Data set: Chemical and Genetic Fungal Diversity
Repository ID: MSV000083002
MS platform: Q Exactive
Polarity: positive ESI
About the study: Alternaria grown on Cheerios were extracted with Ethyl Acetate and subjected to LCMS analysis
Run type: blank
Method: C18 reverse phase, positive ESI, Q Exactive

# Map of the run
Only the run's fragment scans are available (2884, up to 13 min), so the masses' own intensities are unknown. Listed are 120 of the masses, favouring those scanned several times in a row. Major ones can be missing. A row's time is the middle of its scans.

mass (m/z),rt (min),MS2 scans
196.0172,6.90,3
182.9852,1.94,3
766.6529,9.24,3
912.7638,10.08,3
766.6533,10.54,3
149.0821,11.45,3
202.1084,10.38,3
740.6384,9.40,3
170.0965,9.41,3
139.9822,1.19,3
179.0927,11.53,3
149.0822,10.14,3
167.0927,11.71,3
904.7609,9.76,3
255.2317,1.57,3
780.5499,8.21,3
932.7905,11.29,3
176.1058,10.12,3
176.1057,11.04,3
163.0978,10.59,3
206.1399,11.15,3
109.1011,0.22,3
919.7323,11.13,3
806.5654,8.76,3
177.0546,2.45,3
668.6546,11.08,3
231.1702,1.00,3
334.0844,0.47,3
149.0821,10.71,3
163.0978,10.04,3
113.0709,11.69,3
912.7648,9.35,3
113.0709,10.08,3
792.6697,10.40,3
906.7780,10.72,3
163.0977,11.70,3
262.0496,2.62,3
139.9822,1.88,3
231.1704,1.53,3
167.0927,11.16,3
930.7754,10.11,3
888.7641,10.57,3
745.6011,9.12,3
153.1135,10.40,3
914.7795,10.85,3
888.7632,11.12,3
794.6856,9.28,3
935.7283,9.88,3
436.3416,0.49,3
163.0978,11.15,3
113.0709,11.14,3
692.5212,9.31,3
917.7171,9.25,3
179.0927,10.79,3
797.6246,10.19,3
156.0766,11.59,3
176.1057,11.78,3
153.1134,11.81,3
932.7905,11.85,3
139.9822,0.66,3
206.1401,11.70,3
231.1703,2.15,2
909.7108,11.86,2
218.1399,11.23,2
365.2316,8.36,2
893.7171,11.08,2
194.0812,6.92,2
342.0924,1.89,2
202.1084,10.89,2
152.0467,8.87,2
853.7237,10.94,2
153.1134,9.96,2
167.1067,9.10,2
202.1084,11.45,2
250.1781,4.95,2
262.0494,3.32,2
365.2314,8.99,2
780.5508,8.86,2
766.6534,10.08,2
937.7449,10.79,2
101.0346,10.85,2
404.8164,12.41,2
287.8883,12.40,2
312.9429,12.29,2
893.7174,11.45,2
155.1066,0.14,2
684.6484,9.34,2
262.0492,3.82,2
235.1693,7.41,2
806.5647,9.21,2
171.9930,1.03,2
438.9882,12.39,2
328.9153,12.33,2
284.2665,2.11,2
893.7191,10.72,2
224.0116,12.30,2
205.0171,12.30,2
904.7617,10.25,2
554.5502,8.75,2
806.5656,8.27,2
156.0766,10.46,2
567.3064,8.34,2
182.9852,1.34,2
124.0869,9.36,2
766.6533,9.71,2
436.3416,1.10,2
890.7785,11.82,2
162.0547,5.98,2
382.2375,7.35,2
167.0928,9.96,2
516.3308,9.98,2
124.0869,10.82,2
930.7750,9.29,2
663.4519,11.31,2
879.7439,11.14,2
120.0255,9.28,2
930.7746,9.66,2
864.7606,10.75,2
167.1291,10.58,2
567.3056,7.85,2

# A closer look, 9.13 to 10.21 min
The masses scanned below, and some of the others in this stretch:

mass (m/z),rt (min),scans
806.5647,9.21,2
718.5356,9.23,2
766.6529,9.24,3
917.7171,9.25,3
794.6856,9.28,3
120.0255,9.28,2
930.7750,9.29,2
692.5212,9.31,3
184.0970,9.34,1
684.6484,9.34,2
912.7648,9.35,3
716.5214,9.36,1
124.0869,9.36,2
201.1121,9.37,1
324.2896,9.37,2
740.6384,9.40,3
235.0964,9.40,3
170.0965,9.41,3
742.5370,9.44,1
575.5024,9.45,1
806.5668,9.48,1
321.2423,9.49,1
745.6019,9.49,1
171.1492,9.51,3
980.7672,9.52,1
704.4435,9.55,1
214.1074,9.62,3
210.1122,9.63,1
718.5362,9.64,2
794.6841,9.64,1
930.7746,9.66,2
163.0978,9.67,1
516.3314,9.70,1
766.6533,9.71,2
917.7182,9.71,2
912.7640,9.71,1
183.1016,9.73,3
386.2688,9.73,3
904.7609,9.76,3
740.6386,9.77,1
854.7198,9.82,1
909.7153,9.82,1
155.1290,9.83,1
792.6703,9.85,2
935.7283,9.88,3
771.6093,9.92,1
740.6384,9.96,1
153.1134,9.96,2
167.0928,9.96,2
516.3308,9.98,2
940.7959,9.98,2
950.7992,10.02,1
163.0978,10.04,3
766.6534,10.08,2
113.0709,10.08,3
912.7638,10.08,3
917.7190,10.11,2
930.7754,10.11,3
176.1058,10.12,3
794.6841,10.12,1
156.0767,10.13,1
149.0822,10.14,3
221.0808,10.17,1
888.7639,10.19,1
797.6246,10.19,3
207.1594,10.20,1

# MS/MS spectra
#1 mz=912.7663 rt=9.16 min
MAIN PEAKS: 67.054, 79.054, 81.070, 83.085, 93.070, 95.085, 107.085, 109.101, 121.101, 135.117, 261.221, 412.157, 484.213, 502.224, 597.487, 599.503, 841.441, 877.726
Ion formula probably C57H102NO7+.
Peak formulas, by exact mass: 67.054 = C5H7+; 79.054 = C6H7+; 81.070 = C6H9+; 83.085 = C6H11+; 93.070 = C7H9+; 95.085 = C7H11+; 107.085 = C8H11+; 109.101 = C8H13+; 121.101 = C9H13+; 135.117 = C10H15+; 261.221 = C18H29O+; 597.487 = C39H65O4+; 599.503 = C39H67O4+; 877.726 = C57H97O6+

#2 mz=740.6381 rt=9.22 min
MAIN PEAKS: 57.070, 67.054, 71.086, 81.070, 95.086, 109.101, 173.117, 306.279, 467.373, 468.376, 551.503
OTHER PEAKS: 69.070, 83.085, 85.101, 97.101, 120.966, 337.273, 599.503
Ion formula C44H86NO7+; adduct and structure open.
Peak formulas, by exact mass: 57.070 = C4H9+; 67.054 = C5H7+; 69.070 = C5H9+; 71.086 = C5H11+; 81.070 = C6H9+; 83.085 = C6H11+; 85.101 = C6H13+; 95.086 = C7H11+; 97.101 = C7H13+; 109.101 = C8H13+; 173.117 = C9H17O3+; 306.279 = C20H36NO+; 337.273 = C21H37O3+; 467.373 = C28H51O5+; 551.503 = C35H67O4+

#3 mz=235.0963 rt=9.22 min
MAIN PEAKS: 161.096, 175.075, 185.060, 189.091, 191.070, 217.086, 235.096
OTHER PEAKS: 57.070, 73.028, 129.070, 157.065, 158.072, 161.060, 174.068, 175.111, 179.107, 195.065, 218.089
Ion C13H15O4+, likely [M+H]+ of C13H14O4; structure open.
Peak formulas, by exact mass: 57.070 = C4H9+; 161.096 = C11H13O+; 174.068 = C11H10O2+•; 175.075 = C11H11O2+; 179.107 = C11H15O2+; 185.060 = C12H9O2+; 189.091 = C12H13O2+; 191.070 = C11H11O3+; 195.065 = C10H11O4+; 217.086 = C13H13O3+; 235.096 = C13H15O4+ precursor

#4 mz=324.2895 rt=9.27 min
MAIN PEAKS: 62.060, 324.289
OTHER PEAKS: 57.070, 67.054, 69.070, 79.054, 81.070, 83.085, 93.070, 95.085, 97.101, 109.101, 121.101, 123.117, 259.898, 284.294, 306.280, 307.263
Lipid NAE 18:2 (C20H37NO2, [M+H]+); chains and positions are not fixed.
Peak formulas, by exact mass: 62.060 = C2H8NO+; 67.054 = C5H7+; 81.070 = C6H9+; 95.085 = C7H11+; 109.101 = C8H13+; 306.280 = C20H36NO+; 324.289 = C20H38NO2+ precursor

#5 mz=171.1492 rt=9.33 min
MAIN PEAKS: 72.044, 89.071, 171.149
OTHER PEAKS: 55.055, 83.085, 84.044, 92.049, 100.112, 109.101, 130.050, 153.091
Ion C9H19N2O+, likely [M+H]+ of C9H18N2O; structure open.
Peak formulas, by exact mass: 55.055 = C4H7+; 72.044 = C3H6NO+; 83.085 = C6H11+; 84.044 = C4H6NO+; 89.071 = C3H9N2O+; 100.112 = C6H14N+; 171.149 = C9H19N2O+ precursor
Chance of each structure for C9H18N2O [M+H]+: 3-Cyclohexyl-1,1-dimethylurea, CN(C)C(=O)NC1CCCCC1, p=0.14; not listed, p=0.86

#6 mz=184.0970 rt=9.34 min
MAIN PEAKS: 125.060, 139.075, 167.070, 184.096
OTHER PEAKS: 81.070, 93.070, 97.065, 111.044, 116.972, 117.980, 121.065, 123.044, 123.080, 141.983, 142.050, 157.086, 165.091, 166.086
Ion formula C9H14NO3+; adduct and structure open.
Peak formulas, by exact mass: 81.070 = C6H9+; 93.070 = C7H9+; 97.065 = C6H9O+; 111.044 = C6H7O2+; 121.065 = C8H9O+; 123.044 = C7H7O2+; 123.080 = C8H11O+; 125.060 = C7H9O2+; 139.075 = C8H11O2+; 142.050 = C6H8NO3+; 157.086 = C8H13O3+; 166.086 = C9H12NO2+; 167.070 = C9H11O3+; 184.096 = C9H14NO3+ precursor

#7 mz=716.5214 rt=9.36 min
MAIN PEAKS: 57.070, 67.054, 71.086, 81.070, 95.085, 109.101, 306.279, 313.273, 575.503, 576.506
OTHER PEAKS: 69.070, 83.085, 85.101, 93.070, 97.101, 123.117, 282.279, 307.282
Fragments are those of a phosphatidylethanolamine. Mass fits PE 34:2, C39H74NO8P, as [M+H]+.
Peak formulas, by exact mass: 57.070 = C4H9+; 67.054 = C5H7+; 69.070 = C5H9+; 71.086 = C5H11+; 81.070 = C6H9+; 83.085 = C6H11+; 85.101 = C6H13+; 93.070 = C7H9+; 95.085 = C7H11+; 97.101 = C7H13+; 109.101 = C8H13+; 123.117 = C9H15+; 282.279 = C18H36NO+; 306.279 = C20H36NO+; 313.273 = C19H37O3+; 575.503 = C37H67O4+

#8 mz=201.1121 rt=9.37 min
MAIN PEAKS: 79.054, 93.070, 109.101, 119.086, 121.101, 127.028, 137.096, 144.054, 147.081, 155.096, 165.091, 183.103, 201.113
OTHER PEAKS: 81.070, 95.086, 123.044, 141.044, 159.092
Ion C10H17O4+, likely [M+H]+ of C10H16O4; structure open.
Peak formulas, by exact mass: 79.054 = C6H7+; 81.070 = C6H9+; 93.070 = C7H9+; 95.086 = C7H11+; 109.101 = C8H13+; 119.086 = C9H11+; 121.101 = C9H13+; 123.044 = C7H7O2+; 137.096 = C9H13O+; 147.081 = C10H11O+; 165.091 = C10H13O2+; 201.113 = C10H17O4+ precursor

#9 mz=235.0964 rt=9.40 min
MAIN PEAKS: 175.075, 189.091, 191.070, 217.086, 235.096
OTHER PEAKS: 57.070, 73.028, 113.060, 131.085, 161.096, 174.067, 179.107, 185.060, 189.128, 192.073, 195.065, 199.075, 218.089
Ion C13H15O4+, likely [M+H]+ of C13H14O4; structure open.
Peak formulas, by exact mass: 57.070 = C4H9+; 73.028 = C3H5O2+; 161.096 = C11H13O+; 174.067 = C11H10O2+•; 175.075 = C11H11O2+; 179.107 = C11H15O2+; 185.060 = C12H9O2+; 189.091 = C12H13O2+; 191.070 = C11H11O3+; 195.065 = C10H11O4+; 217.086 = C13H13O3+; 235.096 = C13H15O4+ precursor

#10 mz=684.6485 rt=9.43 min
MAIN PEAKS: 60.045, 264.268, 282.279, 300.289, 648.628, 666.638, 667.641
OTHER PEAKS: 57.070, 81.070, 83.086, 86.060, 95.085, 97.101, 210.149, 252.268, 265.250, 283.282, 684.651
Ion formula C42H86NO5+; adduct and structure open. Class: Sphingolipids.
Peak formulas, by exact mass: 57.070 = C4H9+; 60.045 = C2H6NO+; 81.070 = C6H9+; 83.086 = C6H11+; 86.060 = C4H8NO+; 95.085 = C7H11+; 97.101 = C7H13+; 210.149 = C12H20NO2+; 252.268 = C17H34N+; 264.268 = C18H34N+; 282.279 = C18H36NO+; 300.289 = C18H38NO2+; 648.628 = C42H82NO3+; 666.638 = C42H84NO4+; 684.651 = C42H86NO5+ precursor

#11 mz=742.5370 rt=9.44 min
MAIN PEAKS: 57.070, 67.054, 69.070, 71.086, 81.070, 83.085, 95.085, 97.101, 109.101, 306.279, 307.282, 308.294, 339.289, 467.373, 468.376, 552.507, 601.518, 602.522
Fragments are those of a phosphatidylethanolamine. Mass fits PE 36:3, C41H76NO8P, as [M+H]+.
Peak formulas, by exact mass: 57.070 = C4H9+; 67.054 = C5H7+; 69.070 = C5H9+; 71.086 = C5H11+; 81.070 = C6H9+; 83.085 = C6H11+; 95.085 = C7H11+; 97.101 = C7H13+; 109.101 = C8H13+; 306.279 = C20H36NO+; 308.294 = C20H38NO+; 339.289 = C21H39O3+; 467.373 = C28H51O5+; 601.518 = C39H69O4+

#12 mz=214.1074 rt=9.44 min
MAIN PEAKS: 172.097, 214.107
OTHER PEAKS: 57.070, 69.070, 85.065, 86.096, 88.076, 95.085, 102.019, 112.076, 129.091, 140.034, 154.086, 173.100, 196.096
Ion formula C10H16NO4+; adduct and structure open. May be an in-source fragment.
Peak formulas, by exact mass: 57.070 = C4H9+; 85.065 = C5H9O+; 86.096 = C5H12N+; 88.076 = C4H10NO+; 140.034 = C6H6NO3+; 172.097 = C8H14NO3+; 196.096 = C10H14NO3+; 214.107 = C10H16NO4+ precursor

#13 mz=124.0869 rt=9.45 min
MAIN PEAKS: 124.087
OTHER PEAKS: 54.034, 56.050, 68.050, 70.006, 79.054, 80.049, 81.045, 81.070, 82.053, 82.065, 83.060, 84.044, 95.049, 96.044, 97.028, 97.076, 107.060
Ion formula C6H10N3+; adduct and structure open.
Peak formulas, by exact mass: 54.034 = C3H4N+; 56.050 = C3H6N+; 68.050 = C4H6N+; 80.049 = C5H6N+; 81.045 = C4H5N2+; 82.065 = C5H8N+; 83.060 = C4H7N2+; 97.076 = C5H9N2+; 107.060 = C6H7N2+; 124.087 = C6H10N3+ precursor

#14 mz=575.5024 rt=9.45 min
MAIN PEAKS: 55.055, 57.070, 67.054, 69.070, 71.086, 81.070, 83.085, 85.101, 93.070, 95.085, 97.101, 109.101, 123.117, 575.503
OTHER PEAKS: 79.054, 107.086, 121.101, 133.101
Ion formula C37H67O4+; adduct and structure open.
Peak formulas, by exact mass: 55.055 = C4H7+; 57.070 = C4H9+; 67.054 = C5H7+; 69.070 = C5H9+; 71.086 = C5H11+; 79.054 = C6H7+; 81.070 = C6H9+; 83.085 = C6H11+; 85.101 = C6H13+; 93.070 = C7H9+; 95.085 = C7H11+; 97.101 = C7H13+; 107.086 = C8H11+; 109.101 = C8H13+; 121.101 = C9H13+; 123.117 = C9H15+; 133.101 = C10H13+; 575.503 = C37H67O4+ precursor

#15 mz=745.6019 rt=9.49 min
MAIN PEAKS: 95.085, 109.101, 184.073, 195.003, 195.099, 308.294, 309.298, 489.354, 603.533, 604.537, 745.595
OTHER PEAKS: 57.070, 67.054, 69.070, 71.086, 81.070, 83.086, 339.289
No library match. Formula: undetermined. By mass alone: 109.101 C8H13+, 95.085 C7H11+, 83.086 C6H11+, 81.070 C6H9+, 71.086 C5H11+, 69.070 C5H9+, 67.054 C5H7+, 57.070 C4H9+.

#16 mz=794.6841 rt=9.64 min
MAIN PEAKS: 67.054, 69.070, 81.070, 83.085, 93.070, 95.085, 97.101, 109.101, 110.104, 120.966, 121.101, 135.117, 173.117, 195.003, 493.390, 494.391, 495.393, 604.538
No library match. Formula: undetermined. By mass alone: 135.117 C10H15+, 121.101 C9H13+, 109.101 C8H13+, 97.101 C7H13+, 95.085 C7H11+, 93.070 C7H9+, 83.085 C6H11+, 81.070 C6H9+, 69.070 C5H9+, 67.054 C5H7+.

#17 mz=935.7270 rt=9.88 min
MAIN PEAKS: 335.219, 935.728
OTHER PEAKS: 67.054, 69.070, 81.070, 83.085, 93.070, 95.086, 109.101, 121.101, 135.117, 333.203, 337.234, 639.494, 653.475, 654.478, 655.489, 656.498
Ion formula probably C57H100NaO8+.
Peak formulas, by exact mass: 67.054 = C5H7+; 69.070 = C5H9+; 81.070 = C6H9+; 83.085 = C6H11+; 93.070 = C7H9+; 95.086 = C7H11+; 109.101 = C8H13+; 121.101 = C9H13+; 135.117 = C10H15+; 333.203 = C18H30NaO4+; 335.219 = C18H32NaO4+; 337.234 = C18H34NaO4+; 639.494 = C39H68NaO5+; 653.475 = C39H66NaO6+; 655.489 = C39H68NaO6+; 656.498 = C39H69NaO6+•; 935.728 = C57H100NaO8+ precursor

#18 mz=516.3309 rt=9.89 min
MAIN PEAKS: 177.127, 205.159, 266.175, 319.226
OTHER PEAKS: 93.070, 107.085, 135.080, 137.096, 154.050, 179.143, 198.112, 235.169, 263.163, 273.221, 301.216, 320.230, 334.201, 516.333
Ion C30H46NO6+, likely [M+H]+ of C30H45NO6; structure open.
Peak formulas, by exact mass: 93.070 = C7H9+; 135.080 = C9H11O+; 154.050 = C7H8NO3+; 177.127 = C12H17O+; 179.143 = C12H19O+; 205.159 = C14H21O+; 235.169 = C15H23O2+; 266.175 = C15H24NO3+; 273.221 = C19H29O+; 301.216 = C20H29O2+; 319.226 = C20H31O3+; 334.201 = C19H28NO4+; 516.333 = C30H46NO6+ precursor

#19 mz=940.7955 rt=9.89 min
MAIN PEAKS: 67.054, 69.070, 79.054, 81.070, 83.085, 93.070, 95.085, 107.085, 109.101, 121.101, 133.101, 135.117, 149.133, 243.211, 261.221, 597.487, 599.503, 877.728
Ion formula probably C59H106NO7+. This spectrum alone may not be enough to confirm it.
Peak formulas, by exact mass: 67.054 = C5H7+; 69.070 = C5H9+; 79.054 = C6H7+; 81.070 = C6H9+; 83.085 = C6H11+; 93.070 = C7H9+; 95.085 = C7H11+; 107.085 = C8H11+; 109.101 = C8H13+; 121.101 = C9H13+; 133.101 = C10H13+; 135.117 = C10H15+; 149.133 = C11H17+; 243.211 = C18H27+; 261.221 = C18H29O+; 597.487 = C39H65O4+; 599.503 = C39H67O4+; 877.728 = C57H97O6+

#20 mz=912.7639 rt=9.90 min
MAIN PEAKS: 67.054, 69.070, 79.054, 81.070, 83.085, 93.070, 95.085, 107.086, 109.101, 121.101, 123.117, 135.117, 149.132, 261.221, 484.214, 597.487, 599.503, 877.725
Ion C57H102NO7+, likely [M+NH4]+ of C57H98O7; structure open.
Peak formulas, by exact mass: 67.054 = C5H7+; 69.070 = C5H9+; 79.054 = C6H7+; 81.070 = C6H9+; 83.085 = C6H11+; 93.070 = C7H9+; 95.085 = C7H11+; 107.086 = C8H11+; 109.101 = C8H13+; 121.101 = C9H13+; 123.117 = C9H15+; 135.117 = C10H15+; 149.132 = C11H17+; 261.221 = C18H29O+; 597.487 = C39H65O4+; 599.503 = C39H67O4+; 877.725 = C57H97O6+

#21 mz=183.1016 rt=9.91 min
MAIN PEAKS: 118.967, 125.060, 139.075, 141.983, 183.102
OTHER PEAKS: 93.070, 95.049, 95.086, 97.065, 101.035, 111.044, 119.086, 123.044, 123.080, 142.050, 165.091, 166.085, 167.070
Ion C10H15O3+, likely [M+H]+ of C10H14O3; structure open.
Peak formulas, by exact mass: 93.070 = C7H9+; 95.049 = C6H7O+; 95.086 = C7H11+; 97.065 = C6H9O+; 111.044 = C6H7O2+; 119.086 = C9H11+; 123.044 = C7H7O2+; 123.080 = C8H11O+; 125.060 = C7H9O2+; 139.075 = C8H11O2+; 165.091 = C10H13O2+; 167.070 = C9H11O3+; 183.102 = C10H15O3+ precursor

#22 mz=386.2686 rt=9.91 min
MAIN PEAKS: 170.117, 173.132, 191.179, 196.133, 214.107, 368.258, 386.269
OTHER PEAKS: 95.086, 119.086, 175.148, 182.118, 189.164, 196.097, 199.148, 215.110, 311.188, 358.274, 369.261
Ion C24H36NO3+, likely [M+H]+ of C24H35NO3; structure open.
Peak formulas, by exact mass: 95.086 = C7H11+; 119.086 = C9H11+; 170.117 = C9H16NO2+; 173.132 = C13H17+; 175.148 = C13H19+; 182.118 = C10H16NO2+; 189.164 = C14H21+; 191.179 = C14H23+; 196.097 = C10H14NO3+; 196.133 = C11H18NO2+; 199.148 = C15H19+; 358.274 = C23H36NO2+; 368.258 = C24H34NO2+; 386.269 = C24H36NO3+ precursor

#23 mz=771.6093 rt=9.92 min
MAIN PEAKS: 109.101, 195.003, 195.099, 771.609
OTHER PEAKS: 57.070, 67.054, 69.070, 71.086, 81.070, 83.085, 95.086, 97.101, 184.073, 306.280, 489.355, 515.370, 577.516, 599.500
Ion formula probably C46H84NaO7+.
Peak formulas, by exact mass: 57.070 = C4H9+; 67.054 = C5H7+; 69.070 = C5H9+; 71.086 = C5H11+; 81.070 = C6H9+; 83.085 = C6H11+; 95.086 = C7H11+; 97.101 = C7H13+; 109.101 = C8H13+; 195.099 = C9H16NaO3+; 515.370 = C30H52NaO5+; 577.516 = C35H70NaO4+; 599.500 = C37H68NaO4+; 771.609 = C46H84NaO7+ precursor

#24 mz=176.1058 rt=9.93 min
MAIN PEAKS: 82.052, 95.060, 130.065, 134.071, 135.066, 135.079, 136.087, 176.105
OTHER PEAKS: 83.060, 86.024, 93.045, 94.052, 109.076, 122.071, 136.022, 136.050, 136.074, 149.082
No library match. Formula: undetermined. Precursor loses C2H6O to 130.065. By mass alone: 149.082 C7H9N4+, 136.087 C7H10N3+, 135.066 C6H7N4+, 134.071 C7H8N3+, 130.065 C9H8N+, 122.071 C6H8N3+, 109.076 C6H9N2+.

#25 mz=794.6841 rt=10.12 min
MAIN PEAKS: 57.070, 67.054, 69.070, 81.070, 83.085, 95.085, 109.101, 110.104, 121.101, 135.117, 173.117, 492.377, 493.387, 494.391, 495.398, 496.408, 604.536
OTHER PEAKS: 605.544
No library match. Formula: undetermined. By mass alone: 173.117 C9H17O3+, 135.117 C10H15+, 121.101 C9H13+, 109.101 C8H13+, 95.085 C7H11+, 83.085 C6H11+, 81.070 C6H9+, 69.070 C5H9+, 67.054 C5H7+, 57.070 C4H9+.

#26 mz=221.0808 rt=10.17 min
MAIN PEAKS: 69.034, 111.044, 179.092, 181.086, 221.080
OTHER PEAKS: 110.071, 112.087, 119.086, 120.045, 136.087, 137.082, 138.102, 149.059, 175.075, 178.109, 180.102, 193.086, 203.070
Ion formula C12H13O4+; adduct and structure open. May be an in-source fragment.

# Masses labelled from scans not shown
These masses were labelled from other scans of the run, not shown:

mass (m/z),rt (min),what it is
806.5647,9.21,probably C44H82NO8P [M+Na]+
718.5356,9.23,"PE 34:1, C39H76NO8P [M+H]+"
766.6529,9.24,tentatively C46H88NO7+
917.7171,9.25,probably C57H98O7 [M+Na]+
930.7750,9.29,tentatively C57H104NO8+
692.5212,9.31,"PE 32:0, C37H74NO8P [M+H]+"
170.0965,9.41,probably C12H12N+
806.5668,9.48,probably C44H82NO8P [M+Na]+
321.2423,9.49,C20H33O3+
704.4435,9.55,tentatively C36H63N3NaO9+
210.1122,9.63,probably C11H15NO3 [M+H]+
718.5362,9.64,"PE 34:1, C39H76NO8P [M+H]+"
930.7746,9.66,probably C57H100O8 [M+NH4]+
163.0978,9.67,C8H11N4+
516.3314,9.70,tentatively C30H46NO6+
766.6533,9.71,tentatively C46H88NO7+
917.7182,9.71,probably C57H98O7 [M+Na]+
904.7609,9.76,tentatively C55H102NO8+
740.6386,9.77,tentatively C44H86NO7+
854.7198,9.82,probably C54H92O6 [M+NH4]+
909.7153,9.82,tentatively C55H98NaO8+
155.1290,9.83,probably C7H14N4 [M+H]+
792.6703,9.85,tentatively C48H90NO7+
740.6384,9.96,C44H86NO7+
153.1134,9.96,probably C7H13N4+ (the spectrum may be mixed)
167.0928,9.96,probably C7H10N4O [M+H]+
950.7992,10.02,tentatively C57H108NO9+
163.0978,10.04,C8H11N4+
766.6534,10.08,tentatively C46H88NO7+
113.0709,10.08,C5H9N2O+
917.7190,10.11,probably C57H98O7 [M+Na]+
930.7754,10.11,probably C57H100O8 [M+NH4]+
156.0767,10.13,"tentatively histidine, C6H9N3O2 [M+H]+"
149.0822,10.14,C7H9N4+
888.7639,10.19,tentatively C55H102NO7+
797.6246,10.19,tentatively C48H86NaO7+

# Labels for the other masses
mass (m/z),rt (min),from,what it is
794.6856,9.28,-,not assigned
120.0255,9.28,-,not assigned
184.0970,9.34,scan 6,C9H14NO3+
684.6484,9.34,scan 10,C42H86NO5+
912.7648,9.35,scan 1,tentatively C57H102NO7+
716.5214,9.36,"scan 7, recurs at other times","PE 34:2, C39H74NO8P [M+H]+ (perhaps background, or a peak's tail)"
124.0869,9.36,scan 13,C6H10N3+
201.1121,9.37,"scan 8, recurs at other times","probably C10H16O4 [M+H]+ (perhaps background, or a peak's tail)"
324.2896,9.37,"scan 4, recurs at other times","NAE 18:2, C20H37NO2 [M+H]+ (perhaps background, or a peak's tail)"
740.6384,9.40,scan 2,C44H86NO7+
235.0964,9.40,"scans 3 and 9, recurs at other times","probably C13H14O4 [M+H]+ (perhaps background, or a peak's tail)"
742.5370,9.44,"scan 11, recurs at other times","PE 36:3, C41H76NO8P [M+H]+ (perhaps background, or a peak's tail)"
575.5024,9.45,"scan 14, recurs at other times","C37H67O4+ (perhaps background, or a peak's tail)"
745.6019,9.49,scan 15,not assigned
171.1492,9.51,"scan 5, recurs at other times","probably C9H18N2O [M+H]+ (perhaps background, or a peak's tail)"
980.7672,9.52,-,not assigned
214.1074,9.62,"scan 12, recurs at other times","C10H16NO4+ (perhaps background, or a peak's tail)"
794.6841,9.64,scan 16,not assigned
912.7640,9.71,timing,probably [M+NH4]+ of the molecule that gives 917.7182 (C57H98O7)
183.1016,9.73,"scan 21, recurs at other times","probably C10H14O3 [M+H]+ (perhaps background, or a peak's tail)"
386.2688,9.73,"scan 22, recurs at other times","probably C24H35NO3 [M+H]+ (perhaps background, or a peak's tail)"
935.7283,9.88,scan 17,tentatively C57H100NaO8+
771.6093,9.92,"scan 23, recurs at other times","tentatively C46H84NaO7+ (perhaps background, or a peak's tail)"
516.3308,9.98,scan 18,probably C30H45NO6 [M+H]+
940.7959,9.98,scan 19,tentatively C59H106NO7+
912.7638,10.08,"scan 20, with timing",probably [M+NH4]+ of the molecule that gives 917.7190 (C57H98O7)
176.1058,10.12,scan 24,not assigned
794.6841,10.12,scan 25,not assigned
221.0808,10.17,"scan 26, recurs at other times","probably C12H13O4+ (perhaps background, or a peak's tail)"
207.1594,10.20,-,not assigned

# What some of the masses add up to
- At 9.71 min, 2 masses probably come from one molecule, C57H98O7: 917.7182 [M+Na]+ and 912.7640 [M+NH4]+.
- At 10.11 min, 2 masses probably come from one molecule, C57H98O7: 917.7190 [M+Na]+ and 912.7638 [M+NH4]+.